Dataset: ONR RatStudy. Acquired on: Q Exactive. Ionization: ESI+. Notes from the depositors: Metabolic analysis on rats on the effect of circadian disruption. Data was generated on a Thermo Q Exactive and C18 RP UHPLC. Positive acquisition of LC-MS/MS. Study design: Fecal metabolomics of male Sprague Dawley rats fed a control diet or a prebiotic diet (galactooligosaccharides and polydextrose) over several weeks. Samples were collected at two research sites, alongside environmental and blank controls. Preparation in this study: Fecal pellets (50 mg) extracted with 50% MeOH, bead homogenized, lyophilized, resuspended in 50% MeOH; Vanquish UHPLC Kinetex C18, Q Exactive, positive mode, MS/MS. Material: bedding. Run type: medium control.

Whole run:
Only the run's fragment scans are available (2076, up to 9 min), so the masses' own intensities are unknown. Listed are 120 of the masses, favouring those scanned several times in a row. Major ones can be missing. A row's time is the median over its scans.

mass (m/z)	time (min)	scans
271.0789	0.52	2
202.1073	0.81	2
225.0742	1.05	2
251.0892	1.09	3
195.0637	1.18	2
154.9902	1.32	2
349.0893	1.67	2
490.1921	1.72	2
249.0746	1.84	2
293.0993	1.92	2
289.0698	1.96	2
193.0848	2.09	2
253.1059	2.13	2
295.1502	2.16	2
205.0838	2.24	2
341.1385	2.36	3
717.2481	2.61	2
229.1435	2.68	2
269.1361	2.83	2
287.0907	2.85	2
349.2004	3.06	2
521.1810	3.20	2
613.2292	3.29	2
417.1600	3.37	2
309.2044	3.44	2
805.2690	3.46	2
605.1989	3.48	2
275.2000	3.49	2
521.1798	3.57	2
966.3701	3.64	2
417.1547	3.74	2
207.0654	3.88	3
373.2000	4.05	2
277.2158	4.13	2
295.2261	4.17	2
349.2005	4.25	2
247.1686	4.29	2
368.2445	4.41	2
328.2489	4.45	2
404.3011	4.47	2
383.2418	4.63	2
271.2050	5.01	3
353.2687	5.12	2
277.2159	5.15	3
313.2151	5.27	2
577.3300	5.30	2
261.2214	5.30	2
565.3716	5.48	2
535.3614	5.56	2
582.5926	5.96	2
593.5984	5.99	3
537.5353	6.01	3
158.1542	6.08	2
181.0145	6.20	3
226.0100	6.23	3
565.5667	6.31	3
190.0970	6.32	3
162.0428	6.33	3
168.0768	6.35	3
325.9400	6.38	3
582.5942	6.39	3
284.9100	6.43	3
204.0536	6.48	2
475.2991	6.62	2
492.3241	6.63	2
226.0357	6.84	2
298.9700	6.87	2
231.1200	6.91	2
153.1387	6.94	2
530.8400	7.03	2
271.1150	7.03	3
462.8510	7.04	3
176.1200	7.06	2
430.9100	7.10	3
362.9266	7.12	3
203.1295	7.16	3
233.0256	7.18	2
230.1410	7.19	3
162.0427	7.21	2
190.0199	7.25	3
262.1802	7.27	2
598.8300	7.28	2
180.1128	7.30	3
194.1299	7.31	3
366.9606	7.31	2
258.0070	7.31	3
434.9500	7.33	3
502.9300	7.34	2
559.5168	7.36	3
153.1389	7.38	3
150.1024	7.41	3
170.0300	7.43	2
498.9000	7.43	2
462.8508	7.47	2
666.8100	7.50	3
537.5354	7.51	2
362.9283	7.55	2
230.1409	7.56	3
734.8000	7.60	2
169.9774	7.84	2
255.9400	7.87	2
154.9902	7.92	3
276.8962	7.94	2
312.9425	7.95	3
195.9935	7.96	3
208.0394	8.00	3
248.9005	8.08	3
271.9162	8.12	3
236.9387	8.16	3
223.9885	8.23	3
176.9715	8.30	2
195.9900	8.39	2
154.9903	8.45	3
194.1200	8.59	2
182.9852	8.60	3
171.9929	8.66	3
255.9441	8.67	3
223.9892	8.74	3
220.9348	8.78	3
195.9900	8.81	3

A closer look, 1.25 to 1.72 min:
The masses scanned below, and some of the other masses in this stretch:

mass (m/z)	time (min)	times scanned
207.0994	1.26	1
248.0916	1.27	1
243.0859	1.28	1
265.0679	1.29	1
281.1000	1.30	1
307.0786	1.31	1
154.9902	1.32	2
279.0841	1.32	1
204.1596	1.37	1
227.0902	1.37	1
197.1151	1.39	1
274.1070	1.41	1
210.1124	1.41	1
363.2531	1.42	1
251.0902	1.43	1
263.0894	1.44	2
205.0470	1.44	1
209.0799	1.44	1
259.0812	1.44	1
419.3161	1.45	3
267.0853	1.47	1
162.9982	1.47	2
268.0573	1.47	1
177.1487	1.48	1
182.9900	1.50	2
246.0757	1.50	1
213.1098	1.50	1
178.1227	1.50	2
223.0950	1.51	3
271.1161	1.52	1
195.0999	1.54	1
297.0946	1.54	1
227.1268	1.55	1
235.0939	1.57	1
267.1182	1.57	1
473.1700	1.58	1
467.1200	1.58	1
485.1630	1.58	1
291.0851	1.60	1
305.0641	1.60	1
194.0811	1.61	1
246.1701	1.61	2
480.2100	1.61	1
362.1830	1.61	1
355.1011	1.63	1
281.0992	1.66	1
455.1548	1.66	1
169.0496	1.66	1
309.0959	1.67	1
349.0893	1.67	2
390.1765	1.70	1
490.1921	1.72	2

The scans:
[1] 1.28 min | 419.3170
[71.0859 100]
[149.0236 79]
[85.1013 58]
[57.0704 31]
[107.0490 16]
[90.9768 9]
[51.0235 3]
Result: Likely formula C26H42O4 ([M+H]+, ion C26H43O4+). Estimated probability 0.97. Class: Benzene and substituted derivatives.
Annotated peaks: 149.0236 C8H5O3+; 107.0490 C7H7O+; 85.1013 C6H13+; 71.0859 C5H11+; 57.0704 C4H9+

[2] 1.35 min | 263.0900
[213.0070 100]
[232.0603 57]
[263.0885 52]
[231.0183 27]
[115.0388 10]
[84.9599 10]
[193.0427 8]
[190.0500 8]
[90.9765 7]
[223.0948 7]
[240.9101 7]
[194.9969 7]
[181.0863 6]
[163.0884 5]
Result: Tentative composition C12H16NaO5+. This ion alone may not settle the call. Much of the strong signal is not assigned to this ion.

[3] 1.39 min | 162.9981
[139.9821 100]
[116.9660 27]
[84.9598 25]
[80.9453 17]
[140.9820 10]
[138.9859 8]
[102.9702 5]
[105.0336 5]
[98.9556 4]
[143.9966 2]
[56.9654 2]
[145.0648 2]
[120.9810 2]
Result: Likely inorganic or metal-containing ion. Estimated probability 0.80.

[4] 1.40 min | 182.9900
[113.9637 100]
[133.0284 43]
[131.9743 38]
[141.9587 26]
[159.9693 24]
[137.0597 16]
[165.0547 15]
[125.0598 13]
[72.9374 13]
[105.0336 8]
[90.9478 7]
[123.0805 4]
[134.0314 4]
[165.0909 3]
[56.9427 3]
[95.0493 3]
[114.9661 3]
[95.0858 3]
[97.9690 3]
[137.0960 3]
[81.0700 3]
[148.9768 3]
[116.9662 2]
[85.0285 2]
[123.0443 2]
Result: Likely inorganic or metal-containing ion. This scan alone may not settle the call. Estimated probability 0.78.

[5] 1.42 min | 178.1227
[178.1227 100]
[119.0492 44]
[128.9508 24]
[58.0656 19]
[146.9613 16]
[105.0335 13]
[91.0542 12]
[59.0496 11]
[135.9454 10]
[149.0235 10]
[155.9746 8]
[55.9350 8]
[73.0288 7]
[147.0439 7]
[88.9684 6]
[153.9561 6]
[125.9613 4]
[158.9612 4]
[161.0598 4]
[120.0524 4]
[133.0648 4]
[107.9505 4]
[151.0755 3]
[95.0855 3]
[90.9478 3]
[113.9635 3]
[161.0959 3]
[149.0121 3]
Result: Tentatively trimethyl(phenacyl)azanium, C[N+](C)(C)CC(=O)c1ccccc1 (C11H16NO, [M]+).

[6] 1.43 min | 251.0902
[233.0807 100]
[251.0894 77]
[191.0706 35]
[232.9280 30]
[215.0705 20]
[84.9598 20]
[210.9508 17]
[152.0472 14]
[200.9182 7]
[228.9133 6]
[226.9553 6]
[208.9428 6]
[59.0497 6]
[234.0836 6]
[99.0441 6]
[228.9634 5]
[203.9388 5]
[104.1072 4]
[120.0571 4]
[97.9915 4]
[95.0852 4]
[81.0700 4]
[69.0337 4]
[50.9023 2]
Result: Neutral losses: H2O to 233.0807, 2 H2O to 215.0705, C2H4O2 to 191.0706. Fragments with one fitting formula: 59.0497 C3H7O+.

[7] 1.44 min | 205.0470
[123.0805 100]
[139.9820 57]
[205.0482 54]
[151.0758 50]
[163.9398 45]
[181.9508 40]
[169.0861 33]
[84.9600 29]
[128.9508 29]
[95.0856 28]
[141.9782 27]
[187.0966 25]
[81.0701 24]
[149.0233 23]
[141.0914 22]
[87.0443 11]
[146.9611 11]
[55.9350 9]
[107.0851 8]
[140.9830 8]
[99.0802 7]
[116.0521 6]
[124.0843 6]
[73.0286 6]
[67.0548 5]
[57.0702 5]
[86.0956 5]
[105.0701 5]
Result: Fragments with one fitting formula: 87.0443 C4H7O2+, 81.0701 C6H9+, 73.0286 C3H5O2+, 67.0548 C5H7+.

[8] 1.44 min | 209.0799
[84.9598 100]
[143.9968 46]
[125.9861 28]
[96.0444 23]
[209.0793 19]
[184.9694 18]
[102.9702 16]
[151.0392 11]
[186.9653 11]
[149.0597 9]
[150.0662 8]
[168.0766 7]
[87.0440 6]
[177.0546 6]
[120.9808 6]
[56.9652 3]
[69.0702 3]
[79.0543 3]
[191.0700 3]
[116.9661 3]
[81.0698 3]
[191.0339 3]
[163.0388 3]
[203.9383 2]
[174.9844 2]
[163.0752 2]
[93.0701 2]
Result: Tentative composition C11H13O4+. The call may need more than this one scan. Much of the strong signal is not assigned to this ion.

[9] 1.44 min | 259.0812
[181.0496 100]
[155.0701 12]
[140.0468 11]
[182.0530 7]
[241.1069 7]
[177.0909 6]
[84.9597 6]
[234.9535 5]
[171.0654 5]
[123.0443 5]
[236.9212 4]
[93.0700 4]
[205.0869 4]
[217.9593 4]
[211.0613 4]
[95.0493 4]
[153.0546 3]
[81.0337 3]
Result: Likely formula C11H14O7 ([M+H]+, ion C11H15O7+). Estimated probability 0.98. Class: Benzene and substituted derivatives.
Annotated peaks: 181.0496 C9H9O4+ (loss of C2H6O3); 171.0654 C8H11O4+ (loss of C3H4O3); 155.0701 C8H11O3+; 140.0468 C7H8O3+•; 123.0443 C7H7O2+; 93.0700 C7H9+

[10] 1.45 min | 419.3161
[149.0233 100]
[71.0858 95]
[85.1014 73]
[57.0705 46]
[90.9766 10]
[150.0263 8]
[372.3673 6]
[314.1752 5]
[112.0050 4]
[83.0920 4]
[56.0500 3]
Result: Likely formula C26H42O4 ([M+H]+, ion C26H43O4+). Estimated probability 0.98. Class: Benzene and substituted derivatives.
Annotated peaks: 149.0233 C8H5O3+; 85.1014 C6H13+; 71.0858 C5H11+; 57.0705 C4H9+

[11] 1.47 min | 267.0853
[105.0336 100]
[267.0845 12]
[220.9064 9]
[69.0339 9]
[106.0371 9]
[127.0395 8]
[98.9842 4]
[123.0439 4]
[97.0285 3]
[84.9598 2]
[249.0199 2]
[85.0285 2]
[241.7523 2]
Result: Composition C13H15O6+; not identified further. Estimated probability 1.00. Class: Benzene and substituted derivatives.
Possible structures (probability): vacciniin, O=C(OCC1OC(O)C(O)C(O)C1O)c1ccccc1 as [M+H-H2O]+ (24%); O=C(OC1C(CO)OC(O)C(O)C1O)c1ccccc1 as [M+H-H2O]+ (4%); O=C(OC1C(O)C2COC(O2)C1O)c1ccccc1 as [M+H]+ (3%); O=C(OC1C2OCC(O2)C(O)C1O)c1ccccc1 as [M+H]+ (3%); O=C(OC1C2COC(O2)C(O)C1O)c1ccccc1 as [M+H]+ (3%); something else (63%)
Annotated peaks: 267.0845 C13H15O6+ precursor; 127.0395 C6H7O3+; 105.0336 C7H5O+; 69.0339 C4H5O+

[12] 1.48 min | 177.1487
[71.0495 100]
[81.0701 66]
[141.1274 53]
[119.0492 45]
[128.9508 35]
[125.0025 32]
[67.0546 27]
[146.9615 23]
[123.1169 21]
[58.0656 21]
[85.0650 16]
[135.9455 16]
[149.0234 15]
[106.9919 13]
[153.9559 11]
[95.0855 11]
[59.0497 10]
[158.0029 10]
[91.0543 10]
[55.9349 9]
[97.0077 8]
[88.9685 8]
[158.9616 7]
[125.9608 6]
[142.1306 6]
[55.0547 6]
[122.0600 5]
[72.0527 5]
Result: Likely formula C9H20O3 ([M+H]+, ion C9H21O3+). Estimated probability 0.99.
Annotated peaks: 141.1274 C9H17O+ (loss of 2 H2O); 123.1169 C9H15+ (loss of 3 H2O); 95.0855 C7H11+; 85.0650 C5H9O+; 81.0701 C6H9+; 71.0495 C4H7O+; 67.0546 C5H7+; 59.0497 C3H7O+; 55.0547 C4H7+

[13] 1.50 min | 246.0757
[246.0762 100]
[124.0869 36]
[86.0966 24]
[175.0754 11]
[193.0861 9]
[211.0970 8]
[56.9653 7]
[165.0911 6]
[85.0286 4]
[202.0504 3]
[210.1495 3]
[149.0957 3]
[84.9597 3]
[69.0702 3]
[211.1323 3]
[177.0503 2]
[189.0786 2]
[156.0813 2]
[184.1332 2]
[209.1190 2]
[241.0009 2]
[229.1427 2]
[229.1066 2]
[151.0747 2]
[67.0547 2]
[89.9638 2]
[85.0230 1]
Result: Fragments with one fitting formula: 156.0813 C11H10N+, 86.0966 C5H12N+, 85.0286 C4H5O2+, 69.0702 C5H9+.

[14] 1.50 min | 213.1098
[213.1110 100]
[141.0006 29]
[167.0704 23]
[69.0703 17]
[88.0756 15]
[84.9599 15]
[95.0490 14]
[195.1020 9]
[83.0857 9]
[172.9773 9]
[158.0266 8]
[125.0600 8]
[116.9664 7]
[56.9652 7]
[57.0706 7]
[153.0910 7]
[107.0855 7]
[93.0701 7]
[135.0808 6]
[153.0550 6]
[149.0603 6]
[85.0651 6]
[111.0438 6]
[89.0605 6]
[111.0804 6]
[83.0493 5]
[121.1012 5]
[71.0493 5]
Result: Tentative composition C9H18NaO4+. The call may need more than this one scan.

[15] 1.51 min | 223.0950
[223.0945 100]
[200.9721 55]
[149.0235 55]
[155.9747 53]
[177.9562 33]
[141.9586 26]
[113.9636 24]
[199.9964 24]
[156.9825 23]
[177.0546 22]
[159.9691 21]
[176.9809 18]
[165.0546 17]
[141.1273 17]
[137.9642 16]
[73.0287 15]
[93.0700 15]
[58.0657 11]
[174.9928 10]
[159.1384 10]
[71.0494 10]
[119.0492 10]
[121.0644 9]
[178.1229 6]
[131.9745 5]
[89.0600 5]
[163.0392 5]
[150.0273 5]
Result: Fragments with one fitting formula: 93.0700 C7H9+, 89.0600 C4H9O2+, 73.0287 C3H5O2+, 58.0657 C3H8N+.

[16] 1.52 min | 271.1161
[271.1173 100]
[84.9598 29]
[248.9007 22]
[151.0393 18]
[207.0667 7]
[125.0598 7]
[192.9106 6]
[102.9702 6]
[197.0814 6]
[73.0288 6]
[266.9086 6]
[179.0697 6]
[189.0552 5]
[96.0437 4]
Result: Neutral losses: C6H10O4 to 125.0598. Fragments with one fitting formula: 73.0288 C3H5O2+.

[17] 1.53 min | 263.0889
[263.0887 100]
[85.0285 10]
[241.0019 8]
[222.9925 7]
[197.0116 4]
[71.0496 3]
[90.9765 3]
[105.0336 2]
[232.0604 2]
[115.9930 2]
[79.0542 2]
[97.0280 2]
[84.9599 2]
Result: Tentative composition C12H16NaO5+. This ion alone may not settle the call.

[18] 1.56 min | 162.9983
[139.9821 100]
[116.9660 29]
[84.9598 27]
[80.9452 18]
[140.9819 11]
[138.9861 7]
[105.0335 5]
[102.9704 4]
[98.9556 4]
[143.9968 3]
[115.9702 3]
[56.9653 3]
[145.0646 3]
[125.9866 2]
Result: Likely inorganic or metal-containing ion. Estimated probability 0.80.

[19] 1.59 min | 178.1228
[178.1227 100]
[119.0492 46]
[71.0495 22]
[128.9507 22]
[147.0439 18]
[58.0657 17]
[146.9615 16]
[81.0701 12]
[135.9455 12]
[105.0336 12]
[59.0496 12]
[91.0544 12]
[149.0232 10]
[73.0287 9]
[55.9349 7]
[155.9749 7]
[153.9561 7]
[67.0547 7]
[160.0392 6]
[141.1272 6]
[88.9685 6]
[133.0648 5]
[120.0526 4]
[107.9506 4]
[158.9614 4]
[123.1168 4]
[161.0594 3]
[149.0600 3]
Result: Tentatively trimethyl(phenacyl)azanium, C[N+](C)(C)CC(=O)c1ccccc1 (C11H16NO, [M]+). Estimated probability 0.59.
Possible structures for C11H16NO [M]+ (probability): trimethyl(phenacyl)azanium, C[N+](C)(C)CC(=O)c1ccccc1 (59%); something else (41%)
Annotated peaks: 178.1227 C11H16NO+ precursor; 133.0648 C9H9O+ (loss of C2H7N); 123.1168 C9H15+ (loss of C2HNO); 119.0492 C8H7O+ (loss of C3H9N); 105.0336 C7H5O+ (loss of C4H11N); 91.0544 C7H7+ (loss of C4H9NO); 81.0701 C6H9+ (loss of C5H7NO); 71.0495 C4H7O+; 67.0547 C5H7+; 59.0496 C3H7O+; 58.0657 C3H8N+

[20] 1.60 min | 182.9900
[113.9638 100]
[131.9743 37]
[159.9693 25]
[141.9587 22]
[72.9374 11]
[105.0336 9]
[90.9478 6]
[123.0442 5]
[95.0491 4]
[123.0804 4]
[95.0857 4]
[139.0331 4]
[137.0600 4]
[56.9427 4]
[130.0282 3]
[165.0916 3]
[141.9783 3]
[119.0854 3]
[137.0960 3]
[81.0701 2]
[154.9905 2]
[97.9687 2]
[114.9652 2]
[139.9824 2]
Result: Likely inorganic or metal-containing ion. Estimated probability 0.80.

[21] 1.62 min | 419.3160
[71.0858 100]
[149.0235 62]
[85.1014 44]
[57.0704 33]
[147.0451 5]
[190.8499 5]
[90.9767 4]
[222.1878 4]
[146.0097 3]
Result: Likely formula C26H42O4 ([M+H]+, ion C26H43O4+). Estimated probability 0.97. Class: Benzene and substituted derivatives.
Annotated peaks: 149.0235 C8H5O3+; 147.0451 C9H7O2+; 85.1014 C6H13+; 71.0858 C5H11+; 57.0704 C4H9+

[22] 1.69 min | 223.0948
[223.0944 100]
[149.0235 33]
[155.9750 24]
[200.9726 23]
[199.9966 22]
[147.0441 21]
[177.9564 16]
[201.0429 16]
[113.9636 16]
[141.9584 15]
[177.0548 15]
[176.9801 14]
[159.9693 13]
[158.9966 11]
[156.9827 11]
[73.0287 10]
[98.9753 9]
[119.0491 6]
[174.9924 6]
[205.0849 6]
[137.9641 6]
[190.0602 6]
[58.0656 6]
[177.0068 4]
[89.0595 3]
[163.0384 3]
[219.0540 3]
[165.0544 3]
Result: Neutral losses: H2O to 205.0849. Fragments with one fitting formula: 89.0595 C4H9O2+, 73.0287 C3H5O2+, 58.0656 C3H8N+.

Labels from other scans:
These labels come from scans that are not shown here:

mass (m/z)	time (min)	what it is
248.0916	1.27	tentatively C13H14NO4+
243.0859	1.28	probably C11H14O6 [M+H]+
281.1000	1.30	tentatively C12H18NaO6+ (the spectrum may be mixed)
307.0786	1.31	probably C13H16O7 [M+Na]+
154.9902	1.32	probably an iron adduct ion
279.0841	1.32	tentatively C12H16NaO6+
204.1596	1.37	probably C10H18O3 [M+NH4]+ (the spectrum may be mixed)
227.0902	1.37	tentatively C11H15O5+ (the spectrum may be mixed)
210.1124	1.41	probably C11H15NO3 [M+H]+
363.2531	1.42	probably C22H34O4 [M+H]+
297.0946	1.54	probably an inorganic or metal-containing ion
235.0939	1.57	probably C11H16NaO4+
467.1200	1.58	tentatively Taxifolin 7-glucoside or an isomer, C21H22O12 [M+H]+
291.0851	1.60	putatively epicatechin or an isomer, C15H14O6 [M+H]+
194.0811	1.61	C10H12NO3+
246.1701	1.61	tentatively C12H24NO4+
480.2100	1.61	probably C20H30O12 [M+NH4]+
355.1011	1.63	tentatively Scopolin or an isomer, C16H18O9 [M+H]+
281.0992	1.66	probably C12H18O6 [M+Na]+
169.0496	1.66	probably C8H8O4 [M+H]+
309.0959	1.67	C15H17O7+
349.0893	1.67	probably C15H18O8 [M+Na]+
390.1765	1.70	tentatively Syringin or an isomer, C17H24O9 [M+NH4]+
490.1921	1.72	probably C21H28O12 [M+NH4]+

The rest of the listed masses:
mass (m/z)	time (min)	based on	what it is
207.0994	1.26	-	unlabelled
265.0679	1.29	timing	probably [M+Na]+ of the molecule that gives 243.0859 (C11H14O6)
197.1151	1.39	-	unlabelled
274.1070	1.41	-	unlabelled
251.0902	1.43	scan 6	unlabelled
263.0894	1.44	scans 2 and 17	tentatively C12H16NaO5+ (the spectrum may be mixed)
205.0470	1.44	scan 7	unlabelled
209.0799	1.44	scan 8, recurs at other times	tentatively C11H13O4+ (the spectrum may be mixed) (perhaps background, or a peak's tail)
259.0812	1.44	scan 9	probably C11H14O7 [M+H]+
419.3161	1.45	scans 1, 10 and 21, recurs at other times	probably C26H42O4 [M+H]+ (perhaps background, or a peak's tail)
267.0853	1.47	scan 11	C13H15O6+
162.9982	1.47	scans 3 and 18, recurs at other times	probably an inorganic or metal-containing ion (perhaps background, or a peak's tail)
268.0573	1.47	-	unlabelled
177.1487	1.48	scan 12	probably C9H20O3 [M+H]+
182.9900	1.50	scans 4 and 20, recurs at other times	probably an inorganic or metal-containing ion (perhaps background, or a peak's tail)
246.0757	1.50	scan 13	unlabelled
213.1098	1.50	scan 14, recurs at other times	tentatively C9H18NaO4+ (perhaps background, or a peak's tail)
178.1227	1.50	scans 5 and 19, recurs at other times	tentatively trimethyl(phenacyl)azanium, C11H16NO [M]+ (perhaps background, or a peak's tail)
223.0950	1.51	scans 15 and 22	unlabelled
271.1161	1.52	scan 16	unlabelled
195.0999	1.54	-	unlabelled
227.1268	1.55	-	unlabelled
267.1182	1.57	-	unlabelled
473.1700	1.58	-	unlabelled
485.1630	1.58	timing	probably [M+Na]+ of the molecule that gives 480.2100 (C20H30O12)
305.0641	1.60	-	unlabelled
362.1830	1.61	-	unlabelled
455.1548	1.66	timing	probably [M+H-H2O]+ of the molecule that gives 490.1921 (C21H28O12)

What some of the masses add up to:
- At 1.28 min, 2 masses probably come from one molecule, C11H14O6: 243.0859 [M+H]+ and 265.0679 [M+Na]+.
- At 1.61 min, 2 masses probably come from one molecule, C20H30O12: 480.2100 [M+NH4]+ and 485.1630 [M+Na]+.
- At 1.72 min, 2 masses probably come from one molecule, C21H28O12: 490.1921 [M+NH4]+ and 455.1548 [M+H-H2O]+.